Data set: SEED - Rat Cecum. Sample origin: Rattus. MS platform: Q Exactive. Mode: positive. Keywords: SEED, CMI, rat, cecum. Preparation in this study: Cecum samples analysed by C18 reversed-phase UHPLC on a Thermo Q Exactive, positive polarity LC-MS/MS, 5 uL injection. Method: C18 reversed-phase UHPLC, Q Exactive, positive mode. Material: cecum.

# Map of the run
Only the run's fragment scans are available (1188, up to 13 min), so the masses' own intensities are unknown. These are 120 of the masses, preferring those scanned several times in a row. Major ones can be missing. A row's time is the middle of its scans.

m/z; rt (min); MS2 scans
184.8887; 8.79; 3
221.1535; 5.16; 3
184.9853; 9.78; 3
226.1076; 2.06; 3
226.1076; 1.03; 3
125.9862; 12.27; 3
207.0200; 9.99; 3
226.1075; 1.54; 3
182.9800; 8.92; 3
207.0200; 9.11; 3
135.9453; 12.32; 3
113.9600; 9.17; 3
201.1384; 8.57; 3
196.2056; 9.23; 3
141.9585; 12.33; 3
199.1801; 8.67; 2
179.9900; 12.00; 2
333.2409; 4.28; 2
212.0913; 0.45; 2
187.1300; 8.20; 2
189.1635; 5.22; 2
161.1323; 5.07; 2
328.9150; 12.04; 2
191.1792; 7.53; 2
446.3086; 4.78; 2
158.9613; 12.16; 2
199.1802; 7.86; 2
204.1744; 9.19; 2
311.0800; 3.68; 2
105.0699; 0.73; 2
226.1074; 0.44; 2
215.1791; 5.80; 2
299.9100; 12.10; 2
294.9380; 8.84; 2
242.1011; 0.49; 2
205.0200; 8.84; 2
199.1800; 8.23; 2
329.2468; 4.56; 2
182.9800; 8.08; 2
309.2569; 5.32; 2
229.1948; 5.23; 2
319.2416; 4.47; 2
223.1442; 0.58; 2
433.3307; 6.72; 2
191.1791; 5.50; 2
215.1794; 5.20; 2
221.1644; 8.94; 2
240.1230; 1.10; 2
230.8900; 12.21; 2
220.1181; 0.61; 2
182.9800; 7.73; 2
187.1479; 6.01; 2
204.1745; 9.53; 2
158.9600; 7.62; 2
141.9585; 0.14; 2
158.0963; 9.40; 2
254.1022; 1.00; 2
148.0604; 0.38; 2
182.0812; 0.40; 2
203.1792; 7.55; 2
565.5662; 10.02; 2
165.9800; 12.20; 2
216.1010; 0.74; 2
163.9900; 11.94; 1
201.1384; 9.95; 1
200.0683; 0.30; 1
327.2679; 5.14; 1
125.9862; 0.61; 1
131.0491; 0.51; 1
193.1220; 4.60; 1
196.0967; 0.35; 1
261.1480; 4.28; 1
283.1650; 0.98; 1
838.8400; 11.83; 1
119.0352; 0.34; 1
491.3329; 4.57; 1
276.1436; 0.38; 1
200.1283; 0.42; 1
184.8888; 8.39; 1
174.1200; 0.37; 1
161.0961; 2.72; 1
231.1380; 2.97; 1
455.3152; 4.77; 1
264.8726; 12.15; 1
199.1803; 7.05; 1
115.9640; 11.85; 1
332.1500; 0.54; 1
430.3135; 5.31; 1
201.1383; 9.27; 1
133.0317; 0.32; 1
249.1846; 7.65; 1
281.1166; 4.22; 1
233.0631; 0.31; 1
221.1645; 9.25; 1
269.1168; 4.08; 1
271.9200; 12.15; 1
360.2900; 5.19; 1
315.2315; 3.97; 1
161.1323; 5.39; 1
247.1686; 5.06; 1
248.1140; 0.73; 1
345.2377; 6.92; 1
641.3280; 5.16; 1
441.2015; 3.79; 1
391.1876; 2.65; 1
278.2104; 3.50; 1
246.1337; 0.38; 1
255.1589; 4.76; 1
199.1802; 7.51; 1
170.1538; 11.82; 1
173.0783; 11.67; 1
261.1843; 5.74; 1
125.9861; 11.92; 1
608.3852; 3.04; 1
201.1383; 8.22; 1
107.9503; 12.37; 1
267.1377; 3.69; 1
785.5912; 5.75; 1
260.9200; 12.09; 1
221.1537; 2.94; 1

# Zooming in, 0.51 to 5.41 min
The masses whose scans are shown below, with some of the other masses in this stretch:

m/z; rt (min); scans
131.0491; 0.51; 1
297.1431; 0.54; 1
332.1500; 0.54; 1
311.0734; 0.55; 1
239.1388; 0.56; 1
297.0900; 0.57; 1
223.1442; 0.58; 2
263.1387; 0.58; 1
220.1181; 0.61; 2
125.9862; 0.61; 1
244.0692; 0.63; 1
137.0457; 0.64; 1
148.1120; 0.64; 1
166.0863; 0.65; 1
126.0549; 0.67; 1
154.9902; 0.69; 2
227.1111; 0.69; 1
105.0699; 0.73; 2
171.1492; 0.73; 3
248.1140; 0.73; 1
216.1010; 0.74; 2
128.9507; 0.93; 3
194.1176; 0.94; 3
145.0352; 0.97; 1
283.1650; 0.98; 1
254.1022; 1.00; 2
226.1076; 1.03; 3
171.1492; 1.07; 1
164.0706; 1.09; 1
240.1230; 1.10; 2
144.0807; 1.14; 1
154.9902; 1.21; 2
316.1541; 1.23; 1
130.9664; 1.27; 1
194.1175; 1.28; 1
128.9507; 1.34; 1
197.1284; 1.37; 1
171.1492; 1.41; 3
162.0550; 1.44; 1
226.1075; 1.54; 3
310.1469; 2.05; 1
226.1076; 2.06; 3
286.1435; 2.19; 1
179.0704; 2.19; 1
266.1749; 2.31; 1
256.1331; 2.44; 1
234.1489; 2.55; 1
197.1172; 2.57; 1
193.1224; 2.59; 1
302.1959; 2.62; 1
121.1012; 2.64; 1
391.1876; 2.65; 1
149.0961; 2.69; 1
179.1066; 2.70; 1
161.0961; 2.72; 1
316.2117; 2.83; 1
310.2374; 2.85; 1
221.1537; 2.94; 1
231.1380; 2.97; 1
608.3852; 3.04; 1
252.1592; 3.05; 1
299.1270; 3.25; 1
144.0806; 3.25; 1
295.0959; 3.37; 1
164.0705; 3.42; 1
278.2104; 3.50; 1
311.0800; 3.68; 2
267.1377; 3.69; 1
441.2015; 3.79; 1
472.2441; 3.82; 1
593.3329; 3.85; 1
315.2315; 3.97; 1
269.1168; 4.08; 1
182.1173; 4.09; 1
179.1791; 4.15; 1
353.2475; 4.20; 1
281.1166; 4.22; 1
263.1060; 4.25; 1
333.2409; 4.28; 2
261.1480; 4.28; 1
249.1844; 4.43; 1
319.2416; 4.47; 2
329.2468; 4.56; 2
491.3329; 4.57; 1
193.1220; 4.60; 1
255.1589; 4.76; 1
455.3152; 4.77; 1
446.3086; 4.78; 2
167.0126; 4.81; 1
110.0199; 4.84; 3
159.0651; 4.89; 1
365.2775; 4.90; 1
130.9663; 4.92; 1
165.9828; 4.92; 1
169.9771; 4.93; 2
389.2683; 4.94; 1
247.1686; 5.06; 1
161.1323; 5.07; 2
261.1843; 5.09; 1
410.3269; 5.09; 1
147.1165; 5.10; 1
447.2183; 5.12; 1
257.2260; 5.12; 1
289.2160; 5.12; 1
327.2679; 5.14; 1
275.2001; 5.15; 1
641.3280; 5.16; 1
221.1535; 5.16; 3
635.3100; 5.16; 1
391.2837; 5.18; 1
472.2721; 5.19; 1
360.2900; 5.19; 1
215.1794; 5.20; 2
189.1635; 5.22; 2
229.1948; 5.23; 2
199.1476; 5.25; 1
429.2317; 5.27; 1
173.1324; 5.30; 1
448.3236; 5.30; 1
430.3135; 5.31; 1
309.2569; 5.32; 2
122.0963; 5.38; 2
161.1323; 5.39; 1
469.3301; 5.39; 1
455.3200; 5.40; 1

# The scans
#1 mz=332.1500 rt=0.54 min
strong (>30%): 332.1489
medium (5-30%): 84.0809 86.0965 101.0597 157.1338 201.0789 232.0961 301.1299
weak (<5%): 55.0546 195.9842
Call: Tentative composition C18H22NO5+. This scan alone may not settle the call. Estimated probability 0.78.
Structure candidates for C18H21NO5 [M+H]+, most likely first:
Undulatine, COc1c2c(cc3c1OCO3)C13CCN(C2)C1CC(OC)C1OC13: 24%
none of these: 76%
Peaks:
m/z 55.0546 C4H7+
m/z 84.0809 C5H10N+
m/z 86.0965 C5H12N+
m/z 101.0597 C5H9O2+
m/z 201.0789 C12H11NO2+•
m/z 232.0961 C13H14NO3+
m/z 301.1299 C17H19NO4+•
m/z 332.1489 C18H22NO5+ (precursor)

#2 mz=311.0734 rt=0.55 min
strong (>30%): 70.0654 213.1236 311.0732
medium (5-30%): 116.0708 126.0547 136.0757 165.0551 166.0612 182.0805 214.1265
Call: Fragments with one fitting formula: 136.0757 C8H10NO+, 116.0708 C5H10NO2+, 70.0654 C4H8N+.

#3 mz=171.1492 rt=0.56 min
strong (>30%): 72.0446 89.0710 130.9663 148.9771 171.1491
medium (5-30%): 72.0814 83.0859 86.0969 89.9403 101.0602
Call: Tentative composition C9H19N2O+. Estimated probability 0.86.
Peaks:
m/z 72.0446 C3H6NO+ (loss of C6H13N)
m/z 72.0814 C4H10N+ (loss of C5H9NO)
m/z 83.0859 C6H11+ (loss of C3H8N2O)
m/z 86.0969 C5H12N+ (loss of C4H7NO)
m/z 89.0710 C3H9N2O+ (loss of C6H10)
m/z 171.1491 C9H19N2O+ (precursor)

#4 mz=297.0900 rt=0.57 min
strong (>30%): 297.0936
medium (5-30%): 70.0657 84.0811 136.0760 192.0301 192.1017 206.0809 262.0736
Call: Fragments with one fitting formula: 136.0760 C8H10NO+, 84.0811 C5H10N+, 70.0657 C4H8N+.

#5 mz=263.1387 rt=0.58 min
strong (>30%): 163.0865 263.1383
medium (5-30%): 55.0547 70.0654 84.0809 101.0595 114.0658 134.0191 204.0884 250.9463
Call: The ion is C14H19N2O3+. This scan alone may not settle the call. Estimated probability 0.95.
Peaks:
m/z 55.0547 C4H7+
m/z 70.0654 C4H8N+
m/z 84.0809 C5H10N+
m/z 101.0595 C5H9O2+
m/z 163.0865 C9H11N2O+
m/z 204.0884 C11H12N2O2+•
m/z 263.1383 C14H19N2O3+ (precursor)

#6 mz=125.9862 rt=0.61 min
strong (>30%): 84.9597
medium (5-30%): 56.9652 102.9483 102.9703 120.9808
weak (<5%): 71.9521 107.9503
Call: Likely calcium adduct ion: CaC3H4NO2+. Estimated probability 0.65.

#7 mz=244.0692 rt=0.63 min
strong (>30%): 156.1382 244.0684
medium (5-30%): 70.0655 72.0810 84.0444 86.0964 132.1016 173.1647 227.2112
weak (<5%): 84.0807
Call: Tentative composition C10H11N3NaO3+. Another ion of the same compound would help confirm this.

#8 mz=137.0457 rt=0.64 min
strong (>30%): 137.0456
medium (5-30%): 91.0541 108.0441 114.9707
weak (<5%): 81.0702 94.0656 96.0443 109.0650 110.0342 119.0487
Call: The ion is C5H5N4O+.

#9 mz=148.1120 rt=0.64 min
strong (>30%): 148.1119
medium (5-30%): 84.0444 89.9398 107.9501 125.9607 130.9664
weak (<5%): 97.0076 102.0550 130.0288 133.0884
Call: The ion is C10H14N+. Another ion of the same compound would help confirm this.

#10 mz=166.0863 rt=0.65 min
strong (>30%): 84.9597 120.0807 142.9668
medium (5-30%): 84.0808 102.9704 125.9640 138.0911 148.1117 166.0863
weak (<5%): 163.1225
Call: Likely Phenylalanine, NC(Cc1ccccc1)C(=O)O (C9H11NO2, [M+H]+). Some main peaks are unassigned, so the spectrum may be mixed.

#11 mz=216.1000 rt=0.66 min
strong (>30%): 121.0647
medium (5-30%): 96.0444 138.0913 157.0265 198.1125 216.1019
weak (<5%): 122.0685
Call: Likely formula C13H13NO2 ([M+H]+, ion C13H14NO2+). Estimated probability 0.86.
Peaks:
m/z 96.0444 C5H6NO+
m/z 121.0647 C8H9O+ (loss of C5H5NO)
m/z 216.1019 C13H14NO2+ (precursor)

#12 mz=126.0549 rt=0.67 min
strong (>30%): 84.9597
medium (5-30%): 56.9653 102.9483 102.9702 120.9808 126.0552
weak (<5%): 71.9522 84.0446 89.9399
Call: The ion is C6H8NO2+. This scan alone may not settle the call. Some main peaks are unassigned, so the spectrum may be mixed.

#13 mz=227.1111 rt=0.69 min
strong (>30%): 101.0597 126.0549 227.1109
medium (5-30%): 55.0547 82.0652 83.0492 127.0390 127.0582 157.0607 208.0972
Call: Likely formula C11H15NO4 ([M+H]+, ion C11H16NO4+). What was isolated is the M+1 isotope of that ion. Estimated probability 0.87.

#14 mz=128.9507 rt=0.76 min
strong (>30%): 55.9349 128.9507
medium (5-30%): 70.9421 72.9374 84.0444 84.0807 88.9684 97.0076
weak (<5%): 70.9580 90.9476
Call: Reads as inorganic or metal-containing ion. Estimated probability 0.80.

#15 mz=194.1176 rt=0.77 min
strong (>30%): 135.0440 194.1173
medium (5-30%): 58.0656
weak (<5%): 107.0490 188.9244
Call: Tentatively (4-carboxyphenyl)methyl-trimethylazanium, C[N+](C)(C)Cc1ccc(C(=O)O)cc1 (C11H16NO2, [M]+). Estimated probability 0.58.
Structure candidates for C11H16NO2 [M]+, most likely first:
(4-carboxyphenyl)methyl-trimethylazanium, C[N+](C)(C)Cc1ccc(C(=O)O)cc1: 58%
(3-carboxyphenyl)methyl-trimethylazanium, C[N+](C)(C)Cc1cccc(C(=O)O)c1: 6%
none of these: 36%
Peaks:
m/z 58.0656 C3H8N+
m/z 107.0490 C7H7O+ (loss of C4H9NO)
m/z 135.0440 C8H7O2+ (loss of C3H9N)
m/z 194.1173 C11H16NO2+ (precursor)

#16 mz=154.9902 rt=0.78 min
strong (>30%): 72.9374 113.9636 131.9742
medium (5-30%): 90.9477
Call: Reads as inorganic or metal-containing ion. Estimated probability 0.80.

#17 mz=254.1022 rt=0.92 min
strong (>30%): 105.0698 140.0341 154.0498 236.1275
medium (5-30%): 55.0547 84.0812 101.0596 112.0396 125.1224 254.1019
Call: Likely formula C12H15NO5 ([M+H]+, ion C12H16NO5+). Estimated probability 0.81.
Peaks:
m/z 55.0547 C4H7+
m/z 84.0812 C5H10N+
m/z 101.0596 C5H9O2+
m/z 105.0698 C8H9+
m/z 112.0396 C5H6NO2+
m/z 140.0341 C6H6NO3+
m/z 154.0498 C7H8NO3+
m/z 254.1019 C12H16NO5+ (precursor)

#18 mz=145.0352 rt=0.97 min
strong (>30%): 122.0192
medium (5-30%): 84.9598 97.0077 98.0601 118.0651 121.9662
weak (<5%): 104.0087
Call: Unassigned.

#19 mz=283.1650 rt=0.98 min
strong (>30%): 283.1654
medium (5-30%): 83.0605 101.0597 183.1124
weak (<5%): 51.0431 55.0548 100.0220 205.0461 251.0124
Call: Tentative composition C14H23N2O4+. Estimated probability 0.62.
Structure candidates for C14H23N2O4 [M]+, most likely first:
Cc1n(CCCCC(=O)O)cc[n+]1CCCCC(=O)O (in silico): 16%
none of these: 84%
Peaks:
m/z 55.0548 C4H7+
m/z 83.0605 C4H7N2+
m/z 101.0597 C5H9O2+
m/z 183.1124 C9H15N2O2+
m/z 283.1654 C14H23N2O4+ (precursor)

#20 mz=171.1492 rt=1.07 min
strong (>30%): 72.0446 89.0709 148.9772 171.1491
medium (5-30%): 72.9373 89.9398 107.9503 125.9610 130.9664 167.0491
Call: Tentatively 3-Cyclohexyl-1,1-dimethylurea, CN(C)C(=O)NC1CCCCC1 (C9H18N2O, [M+H]+).

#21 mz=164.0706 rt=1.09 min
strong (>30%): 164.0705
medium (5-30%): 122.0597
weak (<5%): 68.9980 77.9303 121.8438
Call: Likely formula C9H9NO2 ([M+H]+, ion C9H10NO2+). Estimated probability 0.90.
Structure candidates for C9H9NO2 [M+H]+, most likely first:
7-Hydroxy-3,4-dihydrocarbostyril, O=C1CCc2ccc(O)cc2N1: 5%
O=C1CCc2cc(O)ccc2N1: 4%
6-methyl-3,4-dihydropyrano[3,2-b]pyridin-2-one, Cc1ccc2c(n1)CCC(=O)O2: 3%
none of these: 88%
Peaks:
m/z 68.9980 C3HO2+ (loss of C6H9N)
m/z 122.0597 C7H8NO+ (loss of C2H2O)
m/z 164.0705 C9H10NO2+ (precursor)

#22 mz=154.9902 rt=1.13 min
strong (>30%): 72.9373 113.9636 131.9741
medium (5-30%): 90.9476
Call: Reads as inorganic or metal-containing ion. Estimated probability 0.80.

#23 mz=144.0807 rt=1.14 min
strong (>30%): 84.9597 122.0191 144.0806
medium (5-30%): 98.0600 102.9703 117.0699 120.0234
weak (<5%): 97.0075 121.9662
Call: Reads as inorganic or metal-containing ion. This scan alone may not settle the call. Estimated probability 0.77.

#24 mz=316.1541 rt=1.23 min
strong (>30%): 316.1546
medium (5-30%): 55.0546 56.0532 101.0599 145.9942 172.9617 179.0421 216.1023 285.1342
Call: Tentative composition C18H22NO4+. Estimated probability 0.88.
Peaks:
m/z 55.0546 C4H7+
m/z 101.0599 C5H9O2+
m/z 216.1023 C13H14NO2+
m/z 316.1546 C18H22NO4+ (precursor)

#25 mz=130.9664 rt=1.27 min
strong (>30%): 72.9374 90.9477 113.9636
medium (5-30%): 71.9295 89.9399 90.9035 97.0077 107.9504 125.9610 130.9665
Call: Reads as inorganic or metal-containing ion. Estimated probability 0.80.

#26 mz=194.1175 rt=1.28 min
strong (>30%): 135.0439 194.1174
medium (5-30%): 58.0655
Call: Tentatively (4-carboxyphenyl)methyl-trimethylazanium, C[N+](C)(C)Cc1ccc(C(=O)O)cc1 (C11H16NO2, [M]+). Estimated probability 0.57.
Structure candidates for C11H16NO2 [M]+, most likely first:
(4-carboxyphenyl)methyl-trimethylazanium, C[N+](C)(C)Cc1ccc(C(=O)O)cc1: 57%
(3-carboxyphenyl)methyl-trimethylazanium, C[N+](C)(C)Cc1cccc(C(=O)O)c1: 6%
none of these: 37%
Peaks:
m/z 58.0655 C3H8N+
m/z 135.0439 C8H7O2+ (loss of C3H9N)
m/z 194.1174 C11H16NO2+ (precursor)

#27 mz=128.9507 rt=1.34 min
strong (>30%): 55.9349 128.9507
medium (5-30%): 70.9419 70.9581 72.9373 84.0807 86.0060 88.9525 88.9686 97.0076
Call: Reads as inorganic or metal-containing ion. Estimated probability 0.80.

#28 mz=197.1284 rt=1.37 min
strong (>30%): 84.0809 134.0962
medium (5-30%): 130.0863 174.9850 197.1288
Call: Likely alpha-Amino-1H-pyrrole-1-hexanoic acid, NC(CCCCn1cccc1)C(=O)O (C10H16N2O2, [M+H]+). Estimated probability 0.72. Likely class: Carboxylic acids and derivatives.
Structure candidates for C10H16N2O2 [M+H]+, most likely first:
alpha-Amino-1H-pyrrole-1-hexanoic acid, NC(CCCCn1cccc1)C(=O)O: 72%
none of these: 28%
Peaks:
m/z 84.0809 C5H10N+
m/z 130.0863 C6H12NO2+ (piece *CCCCC(N)C(=O)O)
m/z 134.0962 C9H12N+ (loss of CH5NO2)
m/z 197.1288 C10H17N2O2+ (precursor)

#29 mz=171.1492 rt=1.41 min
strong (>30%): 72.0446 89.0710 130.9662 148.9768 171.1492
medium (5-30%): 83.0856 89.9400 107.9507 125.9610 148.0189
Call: Tentative composition C9H19N2O+. Estimated probability 0.86.
Peaks:
m/z 72.0446 C3H6NO+ (loss of C6H13N)
m/z 83.0856 C6H11+ (loss of C3H8N2O)
m/z 89.0710 C3H9N2O+ (loss of C6H10)

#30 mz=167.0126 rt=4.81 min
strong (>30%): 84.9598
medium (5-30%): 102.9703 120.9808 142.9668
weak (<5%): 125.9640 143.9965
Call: Reads as inorganic or metal-containing ion. Estimated probability 0.80.

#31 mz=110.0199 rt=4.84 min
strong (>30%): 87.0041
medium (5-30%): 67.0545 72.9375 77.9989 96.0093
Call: Reads as inorganic or metal-containing ion. This scan alone may not settle the call. Estimated probability 0.90.

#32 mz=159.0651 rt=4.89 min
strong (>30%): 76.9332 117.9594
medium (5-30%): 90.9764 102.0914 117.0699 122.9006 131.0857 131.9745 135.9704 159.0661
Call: Reads as inorganic or metal-containing ion. This scan alone may not settle the call. Estimated probability 0.78.

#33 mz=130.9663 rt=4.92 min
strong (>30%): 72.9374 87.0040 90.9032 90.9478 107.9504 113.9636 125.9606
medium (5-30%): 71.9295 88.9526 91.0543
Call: Reads as inorganic or metal-containing ion. Estimated probability 0.80.

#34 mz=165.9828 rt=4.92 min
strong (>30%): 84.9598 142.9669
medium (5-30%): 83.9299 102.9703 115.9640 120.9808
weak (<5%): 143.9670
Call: Reads as inorganic or metal-containing ion. Estimated probability 0.80.

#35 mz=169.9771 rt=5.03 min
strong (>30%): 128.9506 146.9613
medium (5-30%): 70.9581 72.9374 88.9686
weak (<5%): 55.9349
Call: Reads as inorganic or metal-containing ion. Estimated probability 0.80.

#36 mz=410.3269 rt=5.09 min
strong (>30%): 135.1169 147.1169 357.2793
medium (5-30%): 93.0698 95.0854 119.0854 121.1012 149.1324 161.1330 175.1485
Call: [M+NH4]+ of C24H40O4; probably Deoxycholic acid, CC(CCC(=O)O)C1CCC2C3CCC4CC(O)CCC4(C)C3CC(O)C12C or a near isomer. Estimated probability 0.81. Likely class: Steroids and steroid derivatives.
Structure candidates for C24H40O4 [M+NH4]+, most likely first:
Deoxycholic acid, CC(CCC(=O)O)C1CCC2C3CCC4CC(O)CCC4(C)C3CC(O)C12C: 39%
Hyodeoxycholic acid, CC(CCC(=O)O)C1CCC2C3CC(O)C4CC(O)CCC4(C)C3CCC12C: 8%
ChenoDeoxyCholic acid, CC(CCC(=O)O)C1CCC2C3C(O)CC4CC(O)CCC4(C)C3CCC12C: 8%
CC(CCC(=O)O)C1CCC2C3CCC4CC(O)CCC4(C)C3C(O)CC12C: 4%
11beta,12beta-Dihydroxy-5beta-cholan-24-oic Acid, CC(CCC(=O)O)C1CCC2C3CCC4CCCCC4(C)C3C(O)C(O)C12C: 4%
none of these: 37%
Peaks:
m/z 93.0698 C7H9+
m/z 95.0854 C7H11+
m/z 119.0854 C9H11+
m/z 121.1012 C9H13+
m/z 135.1169 C10H15+
m/z 147.1169 C11H15+
m/z 149.1324 C11H17+
m/z 161.1330 C12H17+
m/z 175.1485 C13H19+
m/z 357.2793 C24H37O2+ (loss of 2 H2O + NH3)

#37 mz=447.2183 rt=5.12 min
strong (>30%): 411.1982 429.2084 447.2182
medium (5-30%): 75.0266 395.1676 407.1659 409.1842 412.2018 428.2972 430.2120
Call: Tentative composition C28H31O5+. Possibly formed in the source.

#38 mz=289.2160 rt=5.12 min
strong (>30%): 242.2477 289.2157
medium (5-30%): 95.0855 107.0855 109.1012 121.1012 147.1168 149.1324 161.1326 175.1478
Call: The ion is C19H29O2+. Estimated probability 1.00.
Peaks:
m/z 95.0855 C7H11+
m/z 107.0855 C8H11+
m/z 109.1012 C8H13+
m/z 121.1012 C9H13+
m/z 147.1168 C11H15+
m/z 149.1324 C11H17+
m/z 161.1326 C12H17+
m/z 175.1478 C13H19+
m/z 289.2157 C19H29O2+ (precursor)

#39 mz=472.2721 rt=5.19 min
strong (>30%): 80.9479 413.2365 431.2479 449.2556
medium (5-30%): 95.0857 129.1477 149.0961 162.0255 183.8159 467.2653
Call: Fragments with one fitting formula: 149.0961 C10H13O+, 95.0857 C7H11+.

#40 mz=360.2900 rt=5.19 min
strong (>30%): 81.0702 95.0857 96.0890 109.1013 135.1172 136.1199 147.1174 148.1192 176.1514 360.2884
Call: Tentative composition C23H38NO2+. Estimated probability 0.72.
Peaks:
m/z 81.0702 C6H9+
m/z 95.0857 C7H11+
m/z 109.1013 C8H13+
m/z 135.1172 C10H15+
m/z 147.1174 C11H15+
m/z 360.2884 C23H38NO2+ (precursor)

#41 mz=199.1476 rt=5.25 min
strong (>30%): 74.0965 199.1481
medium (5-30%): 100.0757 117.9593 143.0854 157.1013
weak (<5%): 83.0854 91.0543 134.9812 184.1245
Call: Tentative composition C15H19+. Possibly formed in the source.

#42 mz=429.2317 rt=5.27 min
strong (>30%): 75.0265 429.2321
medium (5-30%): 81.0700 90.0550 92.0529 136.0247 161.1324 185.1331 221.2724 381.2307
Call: Tentative composition C23H33N4O2S+. Estimated probability 0.56.
Peaks:
m/z 75.0265 C3H7S+
m/z 81.0700 C6H9+
m/z 90.0550 C3H8NO2+
m/z 92.0529 C3H10NS+
m/z 161.1324 C12H17+
m/z 185.1331 C14H17+
m/z 429.2321 C23H33N4O2S+ (precursor)

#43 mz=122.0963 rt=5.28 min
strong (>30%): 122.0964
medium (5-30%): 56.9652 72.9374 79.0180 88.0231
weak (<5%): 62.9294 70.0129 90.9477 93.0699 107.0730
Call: The ion is C8H12N+. This scan alone may not settle the call.

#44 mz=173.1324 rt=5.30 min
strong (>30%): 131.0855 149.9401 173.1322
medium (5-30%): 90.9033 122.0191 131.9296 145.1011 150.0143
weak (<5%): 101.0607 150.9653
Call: Tentative composition C13H17+.

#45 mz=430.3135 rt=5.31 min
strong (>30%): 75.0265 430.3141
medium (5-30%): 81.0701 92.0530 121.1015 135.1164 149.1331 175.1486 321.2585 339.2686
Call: Likely formula C27H47NO3S ([M+H-2H2O]+, ion C27H44NOS+). Estimated probability 0.79.
Structure candidates for C27H47NO3S [M+H-2H2O]+, most likely first:
CSCCNC(=O)CCC(C)C1CCC2C3C(O)CC4CC(O)CCC4(C)C3CCC12C: 24%
CSCCNC(=O)CCC(C)C1CCC2C3CC(O)C4CC(O)CCC4(C)C3CCC12C (in silico): 11%
CSCCNC(=O)CCC(C)C1CCC2C3CCC4CC(O)CCC4(C)C3CC(O)C12C: 4%
none of these: 61%
Peaks:
m/z 75.0265 C3H7S+
m/z 81.0701 C6H9+
m/z 92.0530 C3H10NS+
m/z 121.1015 C9H13+
m/z 135.1164 C10H15+
m/z 149.1331 C11H17+
m/z 175.1486 C13H19+
m/z 321.2585 C24H33+
m/z 339.2686 C24H35O+ (loss of C3H9NS)
m/z 430.3141 C27H44NOS+ (precursor)

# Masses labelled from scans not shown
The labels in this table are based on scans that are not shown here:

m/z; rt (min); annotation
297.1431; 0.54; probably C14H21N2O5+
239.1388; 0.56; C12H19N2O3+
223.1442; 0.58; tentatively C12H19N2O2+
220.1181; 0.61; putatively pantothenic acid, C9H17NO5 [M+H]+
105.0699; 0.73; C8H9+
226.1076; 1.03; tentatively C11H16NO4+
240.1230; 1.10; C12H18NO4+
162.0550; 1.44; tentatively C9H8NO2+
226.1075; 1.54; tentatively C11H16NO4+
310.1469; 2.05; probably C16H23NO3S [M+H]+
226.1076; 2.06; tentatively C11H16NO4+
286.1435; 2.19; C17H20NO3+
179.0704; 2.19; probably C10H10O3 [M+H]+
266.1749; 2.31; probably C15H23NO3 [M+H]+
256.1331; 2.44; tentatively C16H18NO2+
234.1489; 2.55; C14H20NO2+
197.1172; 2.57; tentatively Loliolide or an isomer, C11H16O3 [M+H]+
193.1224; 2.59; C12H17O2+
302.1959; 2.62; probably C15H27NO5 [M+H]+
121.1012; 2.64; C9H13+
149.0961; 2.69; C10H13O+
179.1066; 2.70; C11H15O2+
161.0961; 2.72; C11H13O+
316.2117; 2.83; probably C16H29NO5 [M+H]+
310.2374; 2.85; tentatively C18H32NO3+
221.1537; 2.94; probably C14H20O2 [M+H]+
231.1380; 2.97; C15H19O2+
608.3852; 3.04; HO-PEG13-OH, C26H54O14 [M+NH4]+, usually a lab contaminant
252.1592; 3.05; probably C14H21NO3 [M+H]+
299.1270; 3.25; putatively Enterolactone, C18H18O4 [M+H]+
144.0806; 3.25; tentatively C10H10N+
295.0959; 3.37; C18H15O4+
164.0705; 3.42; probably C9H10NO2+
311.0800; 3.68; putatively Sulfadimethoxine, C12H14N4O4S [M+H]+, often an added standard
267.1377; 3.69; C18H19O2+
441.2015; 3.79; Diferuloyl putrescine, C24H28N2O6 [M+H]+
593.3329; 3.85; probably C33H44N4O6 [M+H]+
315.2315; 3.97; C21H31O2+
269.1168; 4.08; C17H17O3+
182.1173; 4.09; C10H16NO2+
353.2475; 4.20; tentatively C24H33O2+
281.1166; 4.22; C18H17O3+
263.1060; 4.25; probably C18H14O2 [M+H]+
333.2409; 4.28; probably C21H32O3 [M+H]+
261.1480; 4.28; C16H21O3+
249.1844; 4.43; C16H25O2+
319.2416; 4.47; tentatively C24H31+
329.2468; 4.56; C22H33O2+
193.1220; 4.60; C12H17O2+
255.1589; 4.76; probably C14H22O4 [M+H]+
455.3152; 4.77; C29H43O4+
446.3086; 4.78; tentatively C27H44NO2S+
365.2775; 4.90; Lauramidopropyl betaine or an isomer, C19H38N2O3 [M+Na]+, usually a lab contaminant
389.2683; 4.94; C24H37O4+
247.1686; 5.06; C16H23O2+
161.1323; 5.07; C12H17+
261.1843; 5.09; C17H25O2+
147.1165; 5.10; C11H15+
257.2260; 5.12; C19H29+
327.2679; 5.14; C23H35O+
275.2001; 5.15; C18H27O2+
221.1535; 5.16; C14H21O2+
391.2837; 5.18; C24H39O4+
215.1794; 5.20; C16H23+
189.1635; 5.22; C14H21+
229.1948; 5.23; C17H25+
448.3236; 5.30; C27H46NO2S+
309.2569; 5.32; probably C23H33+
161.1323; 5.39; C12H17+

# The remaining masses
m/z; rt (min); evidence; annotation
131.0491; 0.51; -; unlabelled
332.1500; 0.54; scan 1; tentatively C18H22NO5+
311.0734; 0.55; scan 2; unlabelled
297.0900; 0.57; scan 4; unlabelled
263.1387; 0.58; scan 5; probably C14H19N2O3+
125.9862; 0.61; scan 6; probably a calcium adduct ion
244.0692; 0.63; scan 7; tentatively C10H11N3NaO3+
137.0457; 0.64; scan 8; probably C5H5N4O+
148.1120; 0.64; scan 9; probably C10H14N+
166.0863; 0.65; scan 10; likely Phenylalanine, C9H11NO2 [M+H]+ (the spectrum may be mixed)
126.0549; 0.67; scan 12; probably C6H8NO2+ (the spectrum may be mixed)
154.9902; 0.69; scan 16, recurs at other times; probably an inorganic or metal-containing ion (perhaps background, or a peak's tail)
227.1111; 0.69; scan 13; perhaps an isotope peak of C11H16NO4+
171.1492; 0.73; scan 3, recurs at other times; tentatively C9H19N2O+ (perhaps background, or a peak's tail)
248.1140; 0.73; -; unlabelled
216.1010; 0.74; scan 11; probably C13H13NO2 [M+H]+
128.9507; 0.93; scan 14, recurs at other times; probably an inorganic or metal-containing ion (perhaps background, or a peak's tail)
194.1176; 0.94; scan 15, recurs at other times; tentatively (4-carboxyphenyl)methyl-trimethylazanium, C11H16NO2 [M]+, usually a lab contaminant (perhaps background, or a peak's tail)
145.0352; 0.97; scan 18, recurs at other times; unlabelled (perhaps background, or a peak's tail)
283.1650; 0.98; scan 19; tentatively C14H23N2O4+
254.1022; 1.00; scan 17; probably C12H15NO5 [M+H]+
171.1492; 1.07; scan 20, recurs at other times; tentatively 3-Cyclohexyl-1,1-dimethylurea, C9H18N2O [M+H]+ (perhaps background, or a peak's tail)
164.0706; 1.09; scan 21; probably C9H9NO2 [M+H]+
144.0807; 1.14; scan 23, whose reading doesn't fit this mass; unlabelled
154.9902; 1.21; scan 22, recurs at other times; probably an inorganic or metal-containing ion (perhaps background, or a peak's tail)
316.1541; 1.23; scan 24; tentatively C18H22NO4+
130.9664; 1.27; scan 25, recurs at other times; probably an inorganic or metal-containing ion (perhaps background, or a peak's tail)
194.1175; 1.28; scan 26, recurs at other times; tentatively (4-carboxyphenyl)methyl-trimethylazanium, C11H16NO2 [M]+, usually a lab contaminant (perhaps background, or a peak's tail)
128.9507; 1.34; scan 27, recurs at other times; probably an inorganic or metal-containing ion (perhaps background, or a peak's tail)
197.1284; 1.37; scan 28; likely alpha-Amino-1H-pyrrole-1-hexanoic acid, C10H16N2O2 [M+H]+
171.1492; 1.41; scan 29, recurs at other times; tentatively C9H19N2O+ (perhaps background, or a peak's tail)
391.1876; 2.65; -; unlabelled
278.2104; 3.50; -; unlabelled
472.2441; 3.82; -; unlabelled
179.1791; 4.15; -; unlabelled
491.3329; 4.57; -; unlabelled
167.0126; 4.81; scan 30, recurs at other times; probably an inorganic or metal-containing ion (perhaps background, or a peak's tail)
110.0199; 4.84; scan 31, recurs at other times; probably an inorganic or metal-containing ion (perhaps background, or a peak's tail)
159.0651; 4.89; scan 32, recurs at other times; probably an inorganic or metal-containing ion (perhaps background, or a peak's tail)
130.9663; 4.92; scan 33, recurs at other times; probably an inorganic or metal-containing ion (perhaps background, or a peak's tail)
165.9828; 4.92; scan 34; probably an inorganic or metal-containing ion
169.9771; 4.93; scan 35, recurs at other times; probably an inorganic or metal-containing ion (perhaps background, or a peak's tail)
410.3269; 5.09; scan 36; likely Deoxycholic acid or an isomer, C24H40O4 [M+NH4]+
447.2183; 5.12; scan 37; tentatively C28H31O5+
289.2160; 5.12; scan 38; C19H29O2+
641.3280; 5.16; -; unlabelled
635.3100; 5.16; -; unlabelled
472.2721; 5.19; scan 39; unlabelled
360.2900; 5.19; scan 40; tentatively C23H38NO2+
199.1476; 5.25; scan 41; tentatively C15H19+
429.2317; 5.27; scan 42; tentatively C23H33N4O2S+
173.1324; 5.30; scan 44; tentatively C13H17+
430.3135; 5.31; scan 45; probably C27H47NO3S [M+H-2H2O]+
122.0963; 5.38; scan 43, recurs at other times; probably C8H12N+ (perhaps background, or a peak's tail)
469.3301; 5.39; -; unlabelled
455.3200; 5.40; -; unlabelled